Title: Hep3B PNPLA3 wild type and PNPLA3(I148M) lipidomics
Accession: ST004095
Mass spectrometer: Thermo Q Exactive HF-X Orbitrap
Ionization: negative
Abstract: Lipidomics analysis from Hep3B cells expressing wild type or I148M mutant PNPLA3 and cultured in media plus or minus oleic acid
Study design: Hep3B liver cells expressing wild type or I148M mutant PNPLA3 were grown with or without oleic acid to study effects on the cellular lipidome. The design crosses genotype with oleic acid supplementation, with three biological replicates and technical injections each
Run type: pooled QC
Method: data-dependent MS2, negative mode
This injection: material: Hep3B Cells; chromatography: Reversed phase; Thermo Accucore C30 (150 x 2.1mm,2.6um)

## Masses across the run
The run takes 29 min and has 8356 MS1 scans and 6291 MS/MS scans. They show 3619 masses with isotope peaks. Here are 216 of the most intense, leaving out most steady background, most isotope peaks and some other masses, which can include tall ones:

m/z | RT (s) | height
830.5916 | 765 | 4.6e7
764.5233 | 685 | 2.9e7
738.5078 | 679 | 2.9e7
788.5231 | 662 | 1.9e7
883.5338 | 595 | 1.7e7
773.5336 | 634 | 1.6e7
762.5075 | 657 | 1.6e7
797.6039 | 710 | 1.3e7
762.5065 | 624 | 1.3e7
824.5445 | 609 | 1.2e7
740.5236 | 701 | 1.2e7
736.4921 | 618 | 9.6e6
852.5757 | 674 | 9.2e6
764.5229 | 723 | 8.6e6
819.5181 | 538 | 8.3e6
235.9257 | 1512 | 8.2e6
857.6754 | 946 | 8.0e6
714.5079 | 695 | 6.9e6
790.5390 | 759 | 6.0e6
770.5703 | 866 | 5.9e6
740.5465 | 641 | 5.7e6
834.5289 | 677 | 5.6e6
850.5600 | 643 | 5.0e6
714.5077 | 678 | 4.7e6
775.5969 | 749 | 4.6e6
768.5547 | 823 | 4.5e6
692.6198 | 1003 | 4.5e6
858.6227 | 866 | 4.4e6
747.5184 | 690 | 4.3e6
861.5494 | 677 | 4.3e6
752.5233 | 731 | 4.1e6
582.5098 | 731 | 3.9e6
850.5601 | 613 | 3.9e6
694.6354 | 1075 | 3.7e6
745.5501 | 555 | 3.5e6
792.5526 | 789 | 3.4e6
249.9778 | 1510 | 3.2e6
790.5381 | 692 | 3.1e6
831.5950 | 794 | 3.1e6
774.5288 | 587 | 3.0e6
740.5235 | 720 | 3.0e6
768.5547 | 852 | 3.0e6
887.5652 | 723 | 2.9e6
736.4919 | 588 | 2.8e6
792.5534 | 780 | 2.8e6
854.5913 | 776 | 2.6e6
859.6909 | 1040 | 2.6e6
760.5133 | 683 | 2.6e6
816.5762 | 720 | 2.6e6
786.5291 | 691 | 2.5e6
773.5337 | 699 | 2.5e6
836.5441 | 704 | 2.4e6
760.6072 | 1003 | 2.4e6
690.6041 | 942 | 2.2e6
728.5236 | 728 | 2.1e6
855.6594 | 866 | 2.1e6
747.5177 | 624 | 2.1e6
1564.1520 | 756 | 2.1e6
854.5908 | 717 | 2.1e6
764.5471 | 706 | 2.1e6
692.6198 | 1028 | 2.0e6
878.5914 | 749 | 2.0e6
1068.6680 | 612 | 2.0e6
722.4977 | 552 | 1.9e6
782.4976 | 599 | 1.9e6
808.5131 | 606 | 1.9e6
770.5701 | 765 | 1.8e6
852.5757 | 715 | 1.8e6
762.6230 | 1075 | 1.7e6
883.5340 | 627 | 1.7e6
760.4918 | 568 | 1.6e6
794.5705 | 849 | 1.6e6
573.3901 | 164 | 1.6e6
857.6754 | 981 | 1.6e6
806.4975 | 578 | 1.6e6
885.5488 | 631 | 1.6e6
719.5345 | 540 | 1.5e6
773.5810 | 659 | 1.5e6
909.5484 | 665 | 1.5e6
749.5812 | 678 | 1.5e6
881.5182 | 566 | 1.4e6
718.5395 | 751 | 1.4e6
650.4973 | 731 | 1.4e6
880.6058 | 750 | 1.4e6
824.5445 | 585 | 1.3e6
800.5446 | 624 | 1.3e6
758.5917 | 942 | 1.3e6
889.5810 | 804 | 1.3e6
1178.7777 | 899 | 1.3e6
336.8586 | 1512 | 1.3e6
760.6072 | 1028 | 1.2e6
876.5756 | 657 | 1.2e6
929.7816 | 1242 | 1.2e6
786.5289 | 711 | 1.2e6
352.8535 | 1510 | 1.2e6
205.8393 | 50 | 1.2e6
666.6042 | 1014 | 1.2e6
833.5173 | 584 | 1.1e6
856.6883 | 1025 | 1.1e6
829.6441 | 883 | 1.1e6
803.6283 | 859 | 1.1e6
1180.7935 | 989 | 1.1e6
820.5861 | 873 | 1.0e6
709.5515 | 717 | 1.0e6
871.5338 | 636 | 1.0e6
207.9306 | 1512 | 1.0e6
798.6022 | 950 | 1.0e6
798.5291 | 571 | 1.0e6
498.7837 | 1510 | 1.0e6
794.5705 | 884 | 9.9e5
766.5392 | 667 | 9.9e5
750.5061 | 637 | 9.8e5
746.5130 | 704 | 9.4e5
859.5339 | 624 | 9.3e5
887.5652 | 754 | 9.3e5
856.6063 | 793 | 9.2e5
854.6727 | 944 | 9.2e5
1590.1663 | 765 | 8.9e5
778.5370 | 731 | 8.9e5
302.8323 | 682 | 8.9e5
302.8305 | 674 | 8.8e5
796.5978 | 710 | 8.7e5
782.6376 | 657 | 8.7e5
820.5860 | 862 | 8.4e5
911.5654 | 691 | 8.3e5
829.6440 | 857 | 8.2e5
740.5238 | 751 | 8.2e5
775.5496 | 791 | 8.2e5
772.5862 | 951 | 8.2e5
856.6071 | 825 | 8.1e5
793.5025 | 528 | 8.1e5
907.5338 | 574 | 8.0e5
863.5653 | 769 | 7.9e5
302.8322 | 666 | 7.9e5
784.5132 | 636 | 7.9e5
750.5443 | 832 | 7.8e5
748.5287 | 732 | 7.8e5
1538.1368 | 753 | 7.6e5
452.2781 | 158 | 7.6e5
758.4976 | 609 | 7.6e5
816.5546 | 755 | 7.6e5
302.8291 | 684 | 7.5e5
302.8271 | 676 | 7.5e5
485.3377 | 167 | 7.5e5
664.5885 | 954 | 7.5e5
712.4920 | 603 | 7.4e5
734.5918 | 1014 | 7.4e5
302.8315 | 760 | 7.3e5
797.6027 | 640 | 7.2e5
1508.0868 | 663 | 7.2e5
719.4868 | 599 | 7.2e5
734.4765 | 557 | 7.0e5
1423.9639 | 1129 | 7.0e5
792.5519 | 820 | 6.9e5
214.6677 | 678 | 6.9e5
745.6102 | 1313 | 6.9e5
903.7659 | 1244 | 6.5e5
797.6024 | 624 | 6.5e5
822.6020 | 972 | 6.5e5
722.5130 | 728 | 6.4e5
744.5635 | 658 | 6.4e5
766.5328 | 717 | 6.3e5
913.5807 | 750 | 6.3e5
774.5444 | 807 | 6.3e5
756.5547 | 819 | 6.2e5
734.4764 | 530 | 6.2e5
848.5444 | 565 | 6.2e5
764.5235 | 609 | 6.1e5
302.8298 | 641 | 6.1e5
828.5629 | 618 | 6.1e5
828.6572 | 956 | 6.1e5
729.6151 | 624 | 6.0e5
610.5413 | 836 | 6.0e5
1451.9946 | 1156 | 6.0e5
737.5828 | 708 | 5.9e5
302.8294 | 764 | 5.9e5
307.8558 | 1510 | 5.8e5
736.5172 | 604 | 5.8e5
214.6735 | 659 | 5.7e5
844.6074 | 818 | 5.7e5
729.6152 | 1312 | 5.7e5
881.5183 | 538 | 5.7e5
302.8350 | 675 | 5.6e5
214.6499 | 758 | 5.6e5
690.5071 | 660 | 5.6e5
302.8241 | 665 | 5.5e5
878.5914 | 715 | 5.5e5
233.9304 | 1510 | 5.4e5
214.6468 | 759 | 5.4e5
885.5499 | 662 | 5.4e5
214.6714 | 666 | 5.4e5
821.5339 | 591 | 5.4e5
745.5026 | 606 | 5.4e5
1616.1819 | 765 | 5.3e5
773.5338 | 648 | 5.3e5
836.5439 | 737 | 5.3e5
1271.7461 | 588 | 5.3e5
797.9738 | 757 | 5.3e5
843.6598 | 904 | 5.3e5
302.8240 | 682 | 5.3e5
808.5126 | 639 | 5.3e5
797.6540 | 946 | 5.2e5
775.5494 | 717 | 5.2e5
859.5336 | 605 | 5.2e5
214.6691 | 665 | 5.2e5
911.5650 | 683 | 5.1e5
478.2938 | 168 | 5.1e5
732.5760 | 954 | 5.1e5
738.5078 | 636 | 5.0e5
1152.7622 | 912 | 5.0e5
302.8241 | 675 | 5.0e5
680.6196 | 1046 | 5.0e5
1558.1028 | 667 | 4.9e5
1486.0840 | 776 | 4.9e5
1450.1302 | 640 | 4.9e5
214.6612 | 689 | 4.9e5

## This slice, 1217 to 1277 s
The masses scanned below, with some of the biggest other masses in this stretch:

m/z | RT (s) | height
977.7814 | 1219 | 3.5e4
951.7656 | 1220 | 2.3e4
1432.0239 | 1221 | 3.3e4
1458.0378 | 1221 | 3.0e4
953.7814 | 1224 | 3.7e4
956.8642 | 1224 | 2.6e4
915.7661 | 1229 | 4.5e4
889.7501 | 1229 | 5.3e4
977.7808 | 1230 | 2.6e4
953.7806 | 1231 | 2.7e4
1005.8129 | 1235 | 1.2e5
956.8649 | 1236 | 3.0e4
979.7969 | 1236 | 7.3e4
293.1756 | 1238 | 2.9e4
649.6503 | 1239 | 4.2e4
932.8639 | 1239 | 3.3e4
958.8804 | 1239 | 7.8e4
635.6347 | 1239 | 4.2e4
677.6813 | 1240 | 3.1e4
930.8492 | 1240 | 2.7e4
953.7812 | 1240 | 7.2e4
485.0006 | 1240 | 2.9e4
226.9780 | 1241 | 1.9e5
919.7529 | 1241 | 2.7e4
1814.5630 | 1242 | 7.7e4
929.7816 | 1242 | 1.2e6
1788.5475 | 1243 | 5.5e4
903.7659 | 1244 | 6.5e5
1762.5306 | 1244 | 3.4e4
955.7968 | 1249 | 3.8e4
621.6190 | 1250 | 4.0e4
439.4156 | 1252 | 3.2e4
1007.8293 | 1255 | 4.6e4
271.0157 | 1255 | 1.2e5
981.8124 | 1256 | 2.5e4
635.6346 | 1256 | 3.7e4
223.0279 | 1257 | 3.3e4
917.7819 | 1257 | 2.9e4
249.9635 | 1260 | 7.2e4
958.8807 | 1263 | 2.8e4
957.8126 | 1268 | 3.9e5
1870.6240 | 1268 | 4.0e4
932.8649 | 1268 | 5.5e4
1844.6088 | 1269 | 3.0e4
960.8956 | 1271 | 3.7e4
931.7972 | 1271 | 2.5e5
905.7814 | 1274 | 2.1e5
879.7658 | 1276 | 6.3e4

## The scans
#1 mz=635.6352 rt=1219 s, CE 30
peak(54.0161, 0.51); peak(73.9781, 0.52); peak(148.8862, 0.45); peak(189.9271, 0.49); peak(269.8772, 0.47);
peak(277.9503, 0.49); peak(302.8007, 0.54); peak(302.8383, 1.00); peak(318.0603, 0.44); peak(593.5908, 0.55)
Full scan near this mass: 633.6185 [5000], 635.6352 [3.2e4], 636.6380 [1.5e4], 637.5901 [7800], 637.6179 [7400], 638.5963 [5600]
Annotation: Likely inorganic or metal-containing ion.

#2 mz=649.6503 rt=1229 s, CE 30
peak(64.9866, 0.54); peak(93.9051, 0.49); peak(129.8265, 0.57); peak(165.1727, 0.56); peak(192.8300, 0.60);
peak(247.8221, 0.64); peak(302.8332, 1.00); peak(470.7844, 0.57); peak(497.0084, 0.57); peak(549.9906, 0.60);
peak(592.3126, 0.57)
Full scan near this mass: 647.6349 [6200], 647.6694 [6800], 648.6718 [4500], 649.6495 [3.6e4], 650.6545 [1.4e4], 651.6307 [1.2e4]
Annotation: Likely inorganic or metal-containing ion.

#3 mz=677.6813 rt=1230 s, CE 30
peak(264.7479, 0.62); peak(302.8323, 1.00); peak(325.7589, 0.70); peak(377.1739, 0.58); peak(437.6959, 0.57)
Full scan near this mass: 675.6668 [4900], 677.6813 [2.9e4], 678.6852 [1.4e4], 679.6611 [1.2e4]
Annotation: Likely inorganic or metal-containing ion.

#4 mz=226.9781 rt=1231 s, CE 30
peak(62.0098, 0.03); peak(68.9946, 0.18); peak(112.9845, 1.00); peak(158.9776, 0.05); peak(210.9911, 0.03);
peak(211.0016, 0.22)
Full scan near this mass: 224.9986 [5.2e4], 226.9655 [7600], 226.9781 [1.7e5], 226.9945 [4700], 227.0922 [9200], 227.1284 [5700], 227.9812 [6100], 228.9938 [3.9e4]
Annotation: Likely inorganic or metal-containing ion.

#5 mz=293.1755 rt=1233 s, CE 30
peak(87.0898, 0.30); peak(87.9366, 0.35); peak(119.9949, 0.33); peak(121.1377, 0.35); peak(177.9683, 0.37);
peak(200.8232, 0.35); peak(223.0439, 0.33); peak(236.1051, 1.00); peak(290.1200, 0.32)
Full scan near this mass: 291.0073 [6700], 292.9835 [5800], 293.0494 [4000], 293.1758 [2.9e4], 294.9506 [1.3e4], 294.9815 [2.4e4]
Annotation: Best ion formula, uncertain: C17H25O4-. Much of the strong signal is not assigned to this ion.

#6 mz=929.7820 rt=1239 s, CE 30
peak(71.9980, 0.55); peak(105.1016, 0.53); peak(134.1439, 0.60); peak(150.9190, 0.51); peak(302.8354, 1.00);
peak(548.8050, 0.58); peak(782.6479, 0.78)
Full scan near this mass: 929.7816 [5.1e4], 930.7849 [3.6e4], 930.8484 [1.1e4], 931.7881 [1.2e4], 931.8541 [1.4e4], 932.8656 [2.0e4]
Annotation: Best ion formula, uncertain: C58H105O8-. Much of the strong signal is not assigned to this ion.

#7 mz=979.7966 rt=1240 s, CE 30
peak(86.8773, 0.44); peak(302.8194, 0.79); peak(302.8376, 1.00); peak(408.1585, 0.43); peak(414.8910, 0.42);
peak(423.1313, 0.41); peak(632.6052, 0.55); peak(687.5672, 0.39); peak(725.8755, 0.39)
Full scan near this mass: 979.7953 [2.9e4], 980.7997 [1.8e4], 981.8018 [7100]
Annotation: Best ion formula, uncertain: C62H107O8-. Much of the strong signal is not assigned to this ion.

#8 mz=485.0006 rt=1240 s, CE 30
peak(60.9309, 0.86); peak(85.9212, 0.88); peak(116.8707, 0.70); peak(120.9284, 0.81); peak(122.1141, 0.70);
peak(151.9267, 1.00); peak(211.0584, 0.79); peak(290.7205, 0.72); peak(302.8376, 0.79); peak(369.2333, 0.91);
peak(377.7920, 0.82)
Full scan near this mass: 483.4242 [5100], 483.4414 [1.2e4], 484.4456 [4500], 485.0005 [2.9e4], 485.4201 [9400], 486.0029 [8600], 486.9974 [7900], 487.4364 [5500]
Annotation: Likely inorganic or metal-containing ion.

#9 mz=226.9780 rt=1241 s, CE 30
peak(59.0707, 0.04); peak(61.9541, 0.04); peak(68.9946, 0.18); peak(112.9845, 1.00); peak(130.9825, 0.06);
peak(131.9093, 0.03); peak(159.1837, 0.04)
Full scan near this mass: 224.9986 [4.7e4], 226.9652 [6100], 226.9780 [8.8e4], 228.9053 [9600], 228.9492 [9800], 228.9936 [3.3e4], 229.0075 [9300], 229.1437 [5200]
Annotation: Likely inorganic or metal-containing ion. A better scan would help confirm this.

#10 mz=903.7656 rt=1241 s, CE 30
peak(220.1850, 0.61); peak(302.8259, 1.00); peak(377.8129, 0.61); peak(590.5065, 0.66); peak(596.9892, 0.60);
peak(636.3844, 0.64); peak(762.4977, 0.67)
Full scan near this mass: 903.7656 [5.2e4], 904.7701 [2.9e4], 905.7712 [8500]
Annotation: Best ion formula, uncertain: C56H103O8-. Much of the strong signal is not assigned to this ion.

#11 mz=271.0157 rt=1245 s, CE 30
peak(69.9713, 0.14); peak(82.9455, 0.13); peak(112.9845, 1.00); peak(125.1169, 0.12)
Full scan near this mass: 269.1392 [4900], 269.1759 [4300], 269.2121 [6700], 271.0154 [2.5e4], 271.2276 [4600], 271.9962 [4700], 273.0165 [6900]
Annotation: Likely inorganic or metal-containing ion.

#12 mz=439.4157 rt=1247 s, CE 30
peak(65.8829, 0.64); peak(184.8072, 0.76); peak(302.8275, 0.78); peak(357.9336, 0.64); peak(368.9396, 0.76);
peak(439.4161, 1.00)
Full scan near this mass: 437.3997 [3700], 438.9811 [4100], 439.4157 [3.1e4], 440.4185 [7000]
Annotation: Best ion formula, uncertain: C28H55O3-. A better scan would help confirm this. Much of the strong signal is not assigned to this ion.

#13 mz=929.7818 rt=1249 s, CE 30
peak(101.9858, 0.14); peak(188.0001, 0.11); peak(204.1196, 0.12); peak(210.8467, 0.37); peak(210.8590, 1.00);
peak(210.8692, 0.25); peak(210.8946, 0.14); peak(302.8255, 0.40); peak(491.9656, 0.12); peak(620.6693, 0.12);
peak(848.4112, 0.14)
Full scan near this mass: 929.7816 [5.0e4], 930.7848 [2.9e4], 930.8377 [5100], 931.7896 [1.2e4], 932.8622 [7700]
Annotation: Best ion formula, uncertain: C58H105O8-. Much of the strong signal is not assigned to this ion.

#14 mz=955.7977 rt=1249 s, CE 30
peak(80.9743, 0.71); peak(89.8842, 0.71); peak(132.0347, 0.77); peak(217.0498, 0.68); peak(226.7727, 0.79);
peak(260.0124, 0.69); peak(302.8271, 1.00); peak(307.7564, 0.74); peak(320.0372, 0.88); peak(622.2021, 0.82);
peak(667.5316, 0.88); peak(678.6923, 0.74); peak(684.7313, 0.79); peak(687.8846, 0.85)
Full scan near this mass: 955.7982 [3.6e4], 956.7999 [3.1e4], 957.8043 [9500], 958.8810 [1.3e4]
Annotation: Best ion formula, uncertain: C60H107O8-. Much of the strong signal is not assigned to this ion.

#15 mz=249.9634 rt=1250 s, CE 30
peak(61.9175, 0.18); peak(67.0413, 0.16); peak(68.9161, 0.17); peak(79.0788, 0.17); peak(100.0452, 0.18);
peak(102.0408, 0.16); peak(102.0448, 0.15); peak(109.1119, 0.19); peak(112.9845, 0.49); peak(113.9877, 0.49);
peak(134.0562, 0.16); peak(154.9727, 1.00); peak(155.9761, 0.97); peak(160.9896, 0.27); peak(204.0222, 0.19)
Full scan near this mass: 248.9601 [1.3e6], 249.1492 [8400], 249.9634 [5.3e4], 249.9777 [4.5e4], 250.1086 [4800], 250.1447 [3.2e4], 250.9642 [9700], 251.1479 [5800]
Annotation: Likely inorganic or metal-containing ion. A better scan would help confirm this. The spectrum may be mixed.

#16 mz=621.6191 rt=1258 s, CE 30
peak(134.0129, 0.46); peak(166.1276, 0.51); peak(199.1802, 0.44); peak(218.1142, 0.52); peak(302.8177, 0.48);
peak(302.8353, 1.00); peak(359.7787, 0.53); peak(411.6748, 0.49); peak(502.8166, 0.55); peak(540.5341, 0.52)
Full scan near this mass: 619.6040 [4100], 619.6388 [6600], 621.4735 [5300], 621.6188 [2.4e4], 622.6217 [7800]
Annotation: Likely inorganic or metal-containing ion.

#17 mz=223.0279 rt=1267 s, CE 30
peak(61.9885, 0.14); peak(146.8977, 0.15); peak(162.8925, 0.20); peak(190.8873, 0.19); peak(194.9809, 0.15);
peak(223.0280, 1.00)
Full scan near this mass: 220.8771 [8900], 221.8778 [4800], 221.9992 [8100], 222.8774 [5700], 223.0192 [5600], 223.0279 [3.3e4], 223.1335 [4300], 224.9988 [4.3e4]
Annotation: Likely inorganic or metal-containing ion.

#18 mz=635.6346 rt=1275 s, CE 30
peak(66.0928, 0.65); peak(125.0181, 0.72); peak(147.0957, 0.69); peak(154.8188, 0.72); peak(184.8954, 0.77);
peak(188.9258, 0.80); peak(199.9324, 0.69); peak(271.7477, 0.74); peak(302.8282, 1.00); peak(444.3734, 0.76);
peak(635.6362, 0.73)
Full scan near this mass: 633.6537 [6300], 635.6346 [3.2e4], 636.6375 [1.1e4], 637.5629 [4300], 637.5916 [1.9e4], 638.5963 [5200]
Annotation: Likely inorganic or metal-containing ion.

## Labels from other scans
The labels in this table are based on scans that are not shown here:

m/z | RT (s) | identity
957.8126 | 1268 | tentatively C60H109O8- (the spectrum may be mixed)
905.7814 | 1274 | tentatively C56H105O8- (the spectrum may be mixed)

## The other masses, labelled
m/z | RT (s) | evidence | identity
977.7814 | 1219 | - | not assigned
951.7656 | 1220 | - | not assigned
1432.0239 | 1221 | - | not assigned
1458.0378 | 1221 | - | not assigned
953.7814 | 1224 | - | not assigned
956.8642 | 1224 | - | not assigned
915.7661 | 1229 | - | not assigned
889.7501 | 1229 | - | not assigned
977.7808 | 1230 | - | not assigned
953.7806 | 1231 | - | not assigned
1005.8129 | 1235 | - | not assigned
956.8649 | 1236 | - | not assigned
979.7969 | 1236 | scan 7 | tentatively C62H107O8- (the spectrum may be mixed)
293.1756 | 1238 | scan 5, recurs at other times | tentatively C17H25O4- (the spectrum may be mixed) (perhaps background, or a peak's tail)
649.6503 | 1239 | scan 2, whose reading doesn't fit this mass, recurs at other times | not assigned (perhaps background, or a peak's tail)
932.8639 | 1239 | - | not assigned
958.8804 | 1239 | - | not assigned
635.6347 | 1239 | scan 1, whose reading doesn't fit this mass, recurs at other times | not assigned (perhaps background, or a peak's tail)
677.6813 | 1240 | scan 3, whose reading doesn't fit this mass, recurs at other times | not assigned (perhaps background, or a peak's tail)
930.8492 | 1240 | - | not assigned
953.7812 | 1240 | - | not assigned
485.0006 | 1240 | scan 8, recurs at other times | probably an inorganic or metal-containing ion (perhaps background, or a peak's tail)
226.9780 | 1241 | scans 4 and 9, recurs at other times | probably an inorganic or metal-containing ion (perhaps background, or a peak's tail)
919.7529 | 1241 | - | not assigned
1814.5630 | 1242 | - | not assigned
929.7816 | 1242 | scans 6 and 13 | tentatively C58H105O8- (the spectrum may be mixed)
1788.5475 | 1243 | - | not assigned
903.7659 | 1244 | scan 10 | tentatively C56H103O8- (the spectrum may be mixed)
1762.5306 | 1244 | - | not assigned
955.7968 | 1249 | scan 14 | tentatively C60H107O8- (the spectrum may be mixed)
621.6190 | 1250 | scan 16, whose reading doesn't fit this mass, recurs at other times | not assigned (perhaps background, or a peak's tail)
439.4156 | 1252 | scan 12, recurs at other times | tentatively C28H55O3- (the spectrum may be mixed) (perhaps background, or a peak's tail)
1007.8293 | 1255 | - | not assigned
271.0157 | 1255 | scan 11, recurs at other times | probably an inorganic or metal-containing ion (perhaps background, or a peak's tail)
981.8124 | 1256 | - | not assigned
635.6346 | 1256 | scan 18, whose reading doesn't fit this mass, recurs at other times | not assigned (perhaps background, or a peak's tail)
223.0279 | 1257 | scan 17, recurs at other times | probably an inorganic or metal-containing ion (perhaps background, or a peak's tail)
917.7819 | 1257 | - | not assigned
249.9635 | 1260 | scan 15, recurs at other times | probably an inorganic or metal-containing ion (perhaps background, or a peak's tail)
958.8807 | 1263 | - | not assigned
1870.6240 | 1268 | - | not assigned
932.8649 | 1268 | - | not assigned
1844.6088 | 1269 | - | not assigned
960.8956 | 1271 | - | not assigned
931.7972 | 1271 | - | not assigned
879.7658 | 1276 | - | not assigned